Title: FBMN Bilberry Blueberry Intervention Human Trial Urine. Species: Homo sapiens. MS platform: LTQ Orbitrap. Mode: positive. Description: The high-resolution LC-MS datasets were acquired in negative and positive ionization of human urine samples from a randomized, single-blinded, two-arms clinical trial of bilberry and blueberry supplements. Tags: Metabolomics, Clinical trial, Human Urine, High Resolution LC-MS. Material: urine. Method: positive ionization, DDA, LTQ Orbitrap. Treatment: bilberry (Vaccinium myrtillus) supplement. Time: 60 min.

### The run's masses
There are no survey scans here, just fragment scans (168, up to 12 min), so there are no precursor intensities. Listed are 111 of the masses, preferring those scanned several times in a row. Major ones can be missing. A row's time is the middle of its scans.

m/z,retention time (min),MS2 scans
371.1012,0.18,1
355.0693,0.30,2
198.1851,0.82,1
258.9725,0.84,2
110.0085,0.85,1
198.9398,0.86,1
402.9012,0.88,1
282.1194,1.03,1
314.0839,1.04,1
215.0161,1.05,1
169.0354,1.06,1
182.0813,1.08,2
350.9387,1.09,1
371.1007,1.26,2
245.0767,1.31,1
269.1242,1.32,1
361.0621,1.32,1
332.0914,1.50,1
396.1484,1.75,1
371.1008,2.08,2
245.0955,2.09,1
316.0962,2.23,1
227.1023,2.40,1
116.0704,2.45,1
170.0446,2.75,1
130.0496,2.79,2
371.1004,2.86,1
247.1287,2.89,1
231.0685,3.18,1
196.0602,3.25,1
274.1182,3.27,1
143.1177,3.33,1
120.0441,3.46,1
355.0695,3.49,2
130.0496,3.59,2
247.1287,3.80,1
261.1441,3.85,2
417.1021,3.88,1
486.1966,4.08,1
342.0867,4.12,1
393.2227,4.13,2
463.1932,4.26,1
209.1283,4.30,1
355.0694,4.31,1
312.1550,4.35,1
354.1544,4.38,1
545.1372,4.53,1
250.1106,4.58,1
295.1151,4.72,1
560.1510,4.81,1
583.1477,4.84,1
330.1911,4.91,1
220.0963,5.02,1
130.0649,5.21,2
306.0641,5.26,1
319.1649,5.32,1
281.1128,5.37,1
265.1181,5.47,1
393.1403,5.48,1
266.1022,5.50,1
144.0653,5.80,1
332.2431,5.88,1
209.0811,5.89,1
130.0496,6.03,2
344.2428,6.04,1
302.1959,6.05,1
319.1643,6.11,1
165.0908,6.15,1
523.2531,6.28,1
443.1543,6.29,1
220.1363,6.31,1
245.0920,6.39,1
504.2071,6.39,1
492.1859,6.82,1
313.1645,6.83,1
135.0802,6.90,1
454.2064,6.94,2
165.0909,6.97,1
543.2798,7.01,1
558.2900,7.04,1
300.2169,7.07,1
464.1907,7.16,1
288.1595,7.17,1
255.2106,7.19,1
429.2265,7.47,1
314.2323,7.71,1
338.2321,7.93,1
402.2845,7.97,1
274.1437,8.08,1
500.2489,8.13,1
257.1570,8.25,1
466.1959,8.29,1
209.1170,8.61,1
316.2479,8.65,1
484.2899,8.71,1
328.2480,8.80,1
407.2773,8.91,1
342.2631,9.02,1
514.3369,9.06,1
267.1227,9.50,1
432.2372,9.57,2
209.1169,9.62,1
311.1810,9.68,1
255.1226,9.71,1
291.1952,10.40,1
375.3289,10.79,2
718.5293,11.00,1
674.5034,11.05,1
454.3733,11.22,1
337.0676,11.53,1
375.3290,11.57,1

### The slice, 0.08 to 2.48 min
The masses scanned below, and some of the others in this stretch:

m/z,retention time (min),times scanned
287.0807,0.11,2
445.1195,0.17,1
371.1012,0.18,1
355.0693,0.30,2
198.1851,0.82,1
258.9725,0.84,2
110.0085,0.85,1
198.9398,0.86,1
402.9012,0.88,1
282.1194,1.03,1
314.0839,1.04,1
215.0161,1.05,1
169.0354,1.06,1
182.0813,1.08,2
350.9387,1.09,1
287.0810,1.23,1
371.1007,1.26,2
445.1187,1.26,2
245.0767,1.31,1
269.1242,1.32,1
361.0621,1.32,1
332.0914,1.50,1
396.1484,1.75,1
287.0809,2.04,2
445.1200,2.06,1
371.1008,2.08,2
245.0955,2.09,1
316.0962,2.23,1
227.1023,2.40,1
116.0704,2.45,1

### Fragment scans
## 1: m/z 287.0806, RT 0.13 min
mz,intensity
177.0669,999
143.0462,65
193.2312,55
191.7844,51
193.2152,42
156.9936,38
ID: Tentative formulas, best first: C9H21O6P2+, score 0.42.

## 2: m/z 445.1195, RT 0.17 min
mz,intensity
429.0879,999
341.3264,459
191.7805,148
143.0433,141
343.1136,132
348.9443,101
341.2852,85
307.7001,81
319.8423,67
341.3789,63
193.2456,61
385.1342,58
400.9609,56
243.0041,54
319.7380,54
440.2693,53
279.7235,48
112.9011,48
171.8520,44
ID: Likely siloxane background ion. A better scan would help confirm this.

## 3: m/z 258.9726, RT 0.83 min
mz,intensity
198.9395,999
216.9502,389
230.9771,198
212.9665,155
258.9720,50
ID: Likely inorganic or metal-containing ion.

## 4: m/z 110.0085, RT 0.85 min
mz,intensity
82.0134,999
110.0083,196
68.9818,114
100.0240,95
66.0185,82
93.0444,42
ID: Likely magnesium adduct ion: MgC3H4NO2+.

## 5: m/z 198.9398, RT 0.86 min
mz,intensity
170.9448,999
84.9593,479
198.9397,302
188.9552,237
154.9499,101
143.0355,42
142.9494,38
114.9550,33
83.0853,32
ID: Likely inorganic or metal-containing ion.

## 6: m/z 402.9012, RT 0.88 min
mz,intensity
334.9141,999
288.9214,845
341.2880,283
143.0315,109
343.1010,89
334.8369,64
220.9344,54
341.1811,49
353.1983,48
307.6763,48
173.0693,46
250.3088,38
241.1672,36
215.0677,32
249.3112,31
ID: Likely inorganic or metal-containing ion.

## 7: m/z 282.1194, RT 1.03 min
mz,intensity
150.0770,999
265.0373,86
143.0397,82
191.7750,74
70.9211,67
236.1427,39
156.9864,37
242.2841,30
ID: The ion is C11H16N5O4+.
Fragment ions: 150.0770 = C6H8N5+ loss of C5H8O4

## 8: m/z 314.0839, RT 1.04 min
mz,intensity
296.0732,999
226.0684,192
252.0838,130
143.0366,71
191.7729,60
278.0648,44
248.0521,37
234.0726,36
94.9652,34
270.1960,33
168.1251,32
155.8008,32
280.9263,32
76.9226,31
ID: C11H17NNaO8+; most likely C11H17NO8 as [M+Na]+. No structure assigned.
Ranked candidates for C11H17NO8 [M+Na]+: 5-N-Acetyl-2-deoxy-2,3-didehydro-neuraminic acid, CC(=O)NC1C(O)C=C(C(=O)O)OC1C(O)C(O)CO (44%); CC(=O)NC1C2CC(O)(OC1C(O)C(O)CO)C(=O)O2 (7%); CC(=O)NC(C1C=C(O)C(=O)O1)C(O)C(O)C(O)CO (6%); CC(=O)NC1C(O)CC2(OC2=O)OC1C(O)C(O)CO (5%); something else (38%)
Fragment ions: 226.0684 = C8H13NNaO5+ loss of C3H4O3; 252.0838 = C10H15NNaO5+ loss of CH2O3; 296.0732 = C11H15NNaO7+ loss of H2O

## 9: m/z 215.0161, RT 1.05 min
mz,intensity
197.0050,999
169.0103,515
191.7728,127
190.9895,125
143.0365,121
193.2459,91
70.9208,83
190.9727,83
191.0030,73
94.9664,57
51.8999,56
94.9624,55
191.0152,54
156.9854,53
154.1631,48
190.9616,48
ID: Tentatively Citric acid, O=C(O)CC(O)(CC(=O)O)C(=O)O (C6H8O7, [M+Na]+). A better scan would help confirm this.
Ranked candidates for C6H8O7 [M+Na]+: Citric acid, O=C(O)CC(O)(CC(=O)O)C(=O)O (54%); something else (46%)
Fragment ions: 169.0103 = C5H6NaO5+ loss of CH2O2; 197.0050 = C6H6NaO6+ loss of H2O

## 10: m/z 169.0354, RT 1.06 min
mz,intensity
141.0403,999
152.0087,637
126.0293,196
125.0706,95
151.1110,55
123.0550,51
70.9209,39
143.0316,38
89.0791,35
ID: Likely Uric acid, O=c1[nH]c(=O)c2[nH]c(O)nc2[nH]1 (C5H4N4O3, [M+H]+). Class: Imidazopyrimidines.
Ranked candidates for C5H4N4O3 [M+H]+: Uric acid, O=c1[nH]c(=O)c2[nH]c(O)nc2[nH]1 (84%); 2,4-dihydro-1H-pyrazolo[4,3-d]pyrimidine-3,5,7-trione, O=c1[nH]c(=O)c2[nH][nH]c(=O)c2[nH]1 (4%); something else (12%)
Fragment ions: 126.0293 = C4H4N3O2+ loss of HNCO; 141.0403 = C4H5N4O2+ loss of CO

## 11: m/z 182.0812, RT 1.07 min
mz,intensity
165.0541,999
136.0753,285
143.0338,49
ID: Tentatively Tyrosine, NC(Cc1ccc(O)cc1)C(=O)O (C9H11NO3, [M+H]+).
Ranked candidates for C9H11NO3 [M+H]+: Tyrosine, NC(Cc1ccc(O)cc1)C(=O)O (61%); 2-[(2-hydroxyphenyl)methylamino]acetic acid, O=C(O)CNCc1ccccc1O (5%); something else (34%)
Fragment ions: 136.0753 = C8H10NO+ loss of CH2O2; 165.0541 = C9H9O3+ loss of NH3

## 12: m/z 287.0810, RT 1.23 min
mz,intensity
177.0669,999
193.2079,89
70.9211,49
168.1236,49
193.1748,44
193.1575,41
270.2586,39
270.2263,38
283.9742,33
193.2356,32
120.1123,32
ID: Tentative composition C9H21O6P2+. A better scan would help confirm this.
Ranked candidates for C9H20O6P2 [M+H]+: CCC1(COP(C)(=O)OC)COP(C)(=O)OC1 (24%); something else (76%)
Fragment ions: 177.0669 = C7H14O3P+ loss of C2H7O3P

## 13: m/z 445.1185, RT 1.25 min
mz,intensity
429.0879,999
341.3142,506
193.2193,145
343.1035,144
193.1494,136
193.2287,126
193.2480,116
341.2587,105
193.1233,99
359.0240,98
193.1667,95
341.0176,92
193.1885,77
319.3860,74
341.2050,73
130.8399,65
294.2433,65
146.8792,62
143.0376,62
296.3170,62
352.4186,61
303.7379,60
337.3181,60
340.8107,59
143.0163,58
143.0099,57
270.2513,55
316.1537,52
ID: Likely siloxane background ion. A better scan would help confirm this.

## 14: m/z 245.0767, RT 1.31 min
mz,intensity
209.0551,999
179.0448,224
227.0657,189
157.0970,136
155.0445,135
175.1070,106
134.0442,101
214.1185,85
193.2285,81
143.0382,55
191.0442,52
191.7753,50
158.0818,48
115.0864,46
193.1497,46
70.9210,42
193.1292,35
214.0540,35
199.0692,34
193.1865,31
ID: Tentatively Pseudouridine, O=c1[nH]cc(C2OC(CO)C(O)C2O)c(=O)[nH]1 or a related isomer (C9H12N2O6, [M+H]+). Class: Nucleoside and nucleotide analogues.
Ranked candidates for C9H12N2O6 [M+H]+: Pseudouridine, O=c1[nH]cc(C2OC(CO)C(O)C2O)c(=O)[nH]1 (38%); 5-(3,4,5-trihydroxyoxan-2-yl)-1H-pyrimidine-2,4-dione, O=c1[nH]cc(C2OCC(O)C(O)C2O)c(=O)[nH]1 (3%); something else (59%)
Fragment ions: 115.0864 = C5H11N2O+ loss of C4H2O5; 134.0442 = C4H8NO4+ loss of C5H5NO2; 155.0445 = C6H7N2O3+ loss of C3H6O3; 157.0970 = C7H13N2O2+ loss of C2O4; 179.0448 = C8H7N2O3+; 191.0442 = C9H7N2O3+ loss of 3 H2O; 209.0551 = C9H9N2O4+ loss of 2 H2O; 227.0657 = C9H11N2O5+ loss of H2O

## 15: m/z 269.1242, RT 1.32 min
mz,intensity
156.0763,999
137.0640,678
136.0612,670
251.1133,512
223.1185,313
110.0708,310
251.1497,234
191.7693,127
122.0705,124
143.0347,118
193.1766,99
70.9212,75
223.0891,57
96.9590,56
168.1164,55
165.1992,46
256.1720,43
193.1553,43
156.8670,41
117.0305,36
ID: Tentatively N-Acetyl-L-carnosine, CC(=O)NCCC(=O)NC(Cc1cnc[nH]1)C(=O)O or a related isomer (C11H16N4O4, [M+H]+).
Ranked candidates for C11H16N4O4 [M+H]+: N-Acetyl-L-carnosine, CC(=O)NCCC(=O)NC(Cc1cnc[nH]1)C(=O)O (13%); Hydroxyprolyl-Histidine, O=C(O)C(Cc1cnc[nH]1)NC(=O)C1CC(O)CN1 (9%); something else (78%)
Fragment ions: 110.0708 = C5H8N3+ loss of C6H9NO4; 122.0705 = C6H8N3+ loss of C5H9NO4; 156.0763 = C6H10N3O2+ loss of C5H7NO2; 223.1185 = C10H15N4O2+ loss of CH2O2; 251.1133 = C11H15N4O3+ loss of H2O

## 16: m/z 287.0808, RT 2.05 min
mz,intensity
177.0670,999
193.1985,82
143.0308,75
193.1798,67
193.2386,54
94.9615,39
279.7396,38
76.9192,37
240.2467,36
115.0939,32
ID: Tentative composition C9H21O6P2+. A better scan would help confirm this.
Ranked candidates for C9H20O6P2 [M+H]+: CCC1(COP(C)(=O)OC)COP(C)(=O)OC1 (24%); something else (76%)
Fragment ions: 177.0670 = C7H14O3P+ loss of C2H7O3P

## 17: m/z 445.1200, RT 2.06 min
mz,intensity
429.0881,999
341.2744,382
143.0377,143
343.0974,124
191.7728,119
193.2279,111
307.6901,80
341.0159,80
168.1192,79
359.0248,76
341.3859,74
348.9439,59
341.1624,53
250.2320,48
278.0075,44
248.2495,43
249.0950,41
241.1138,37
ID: Likely siloxane background ion. A better scan would help confirm this.

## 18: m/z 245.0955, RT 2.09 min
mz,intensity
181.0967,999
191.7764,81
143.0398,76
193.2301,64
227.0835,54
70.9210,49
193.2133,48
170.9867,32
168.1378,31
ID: C10H17N2O3S+; most likely C10H16N2O3S as [M+H]+. No structure assigned. A better scan would help confirm this.
Fragment ions: 181.0967 = C9H13N2O2+ loss of CH4OS; 227.0835 = C10H15N2O2S+ loss of H2O

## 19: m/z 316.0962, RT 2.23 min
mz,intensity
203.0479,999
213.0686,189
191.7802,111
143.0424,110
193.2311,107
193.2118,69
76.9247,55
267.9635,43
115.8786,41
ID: Tentative formulas, best first: C20H14NO3+, score 0.42.

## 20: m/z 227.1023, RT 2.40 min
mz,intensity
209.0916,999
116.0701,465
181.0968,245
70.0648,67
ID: C10H15N2O4+; most likely C10H14N2O4 as [M+H]+. No structure assigned. Class: Carboxylic acids and derivatives.
Fragment ions: 70.0648 = C4H8N+ loss of C6H7NO4; 116.0701 = C5H10NO2+ loss of C5H5NO2; 181.0968 = C9H13N2O2+ loss of CH2O2; 209.0916 = C10H13N2O3+ loss of H2O

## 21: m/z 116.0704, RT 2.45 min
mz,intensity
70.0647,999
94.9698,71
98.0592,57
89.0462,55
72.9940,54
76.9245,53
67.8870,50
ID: The ion is C5H10NO2+. May be an in-source fragment.
Fragment ions: 70.0647 = C4H8N+ loss of CH2O2; 98.0592 = C5H8NO+ loss of H2O

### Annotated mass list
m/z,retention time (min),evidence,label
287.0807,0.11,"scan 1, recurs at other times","unassigned (perhaps background, or a peak's tail)"
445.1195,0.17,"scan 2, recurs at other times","probably a siloxane background ion (perhaps background, or a peak's tail)"
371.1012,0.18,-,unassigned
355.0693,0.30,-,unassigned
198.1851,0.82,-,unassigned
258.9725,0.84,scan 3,probably an inorganic or metal-containing ion
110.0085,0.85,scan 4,probably a magnesium adduct ion
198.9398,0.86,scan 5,probably an inorganic or metal-containing ion
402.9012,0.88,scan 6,probably an inorganic or metal-containing ion
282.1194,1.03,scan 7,C11H16N5O4+
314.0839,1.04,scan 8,probably C11H17NO8 [M+Na]+
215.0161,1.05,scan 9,"tentatively Citric acid, C6H8O7 [M+Na]+"
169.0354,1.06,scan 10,"likely Uric acid, C5H4N4O3 [M+H]+"
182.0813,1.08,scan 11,"tentatively Tyrosine, C9H11NO3 [M+H]+"
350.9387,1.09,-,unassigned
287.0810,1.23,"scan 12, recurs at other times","tentatively C9H21O6P2+ (perhaps background, or a peak's tail)"
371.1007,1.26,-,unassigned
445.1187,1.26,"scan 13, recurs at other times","probably a siloxane background ion (perhaps background, or a peak's tail)"
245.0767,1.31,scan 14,"tentatively Pseudouridine or an isomer, C9H12N2O6 [M+H]+"
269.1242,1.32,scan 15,"tentatively N-Acetyl-L-carnosine or an isomer, C11H16N4O4 [M+H]+"
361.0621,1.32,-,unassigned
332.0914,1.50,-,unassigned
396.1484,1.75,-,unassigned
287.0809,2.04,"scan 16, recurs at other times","tentatively C9H21O6P2+ (perhaps background, or a peak's tail)"
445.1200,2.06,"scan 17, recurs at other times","probably a siloxane background ion (perhaps background, or a peak's tail)"
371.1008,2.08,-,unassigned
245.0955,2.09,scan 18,probably C10H16N2O3S [M+H]+
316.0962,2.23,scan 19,unassigned
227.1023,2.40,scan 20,probably C10H14N2O4 [M+H]+
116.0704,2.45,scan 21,C5H10NO2+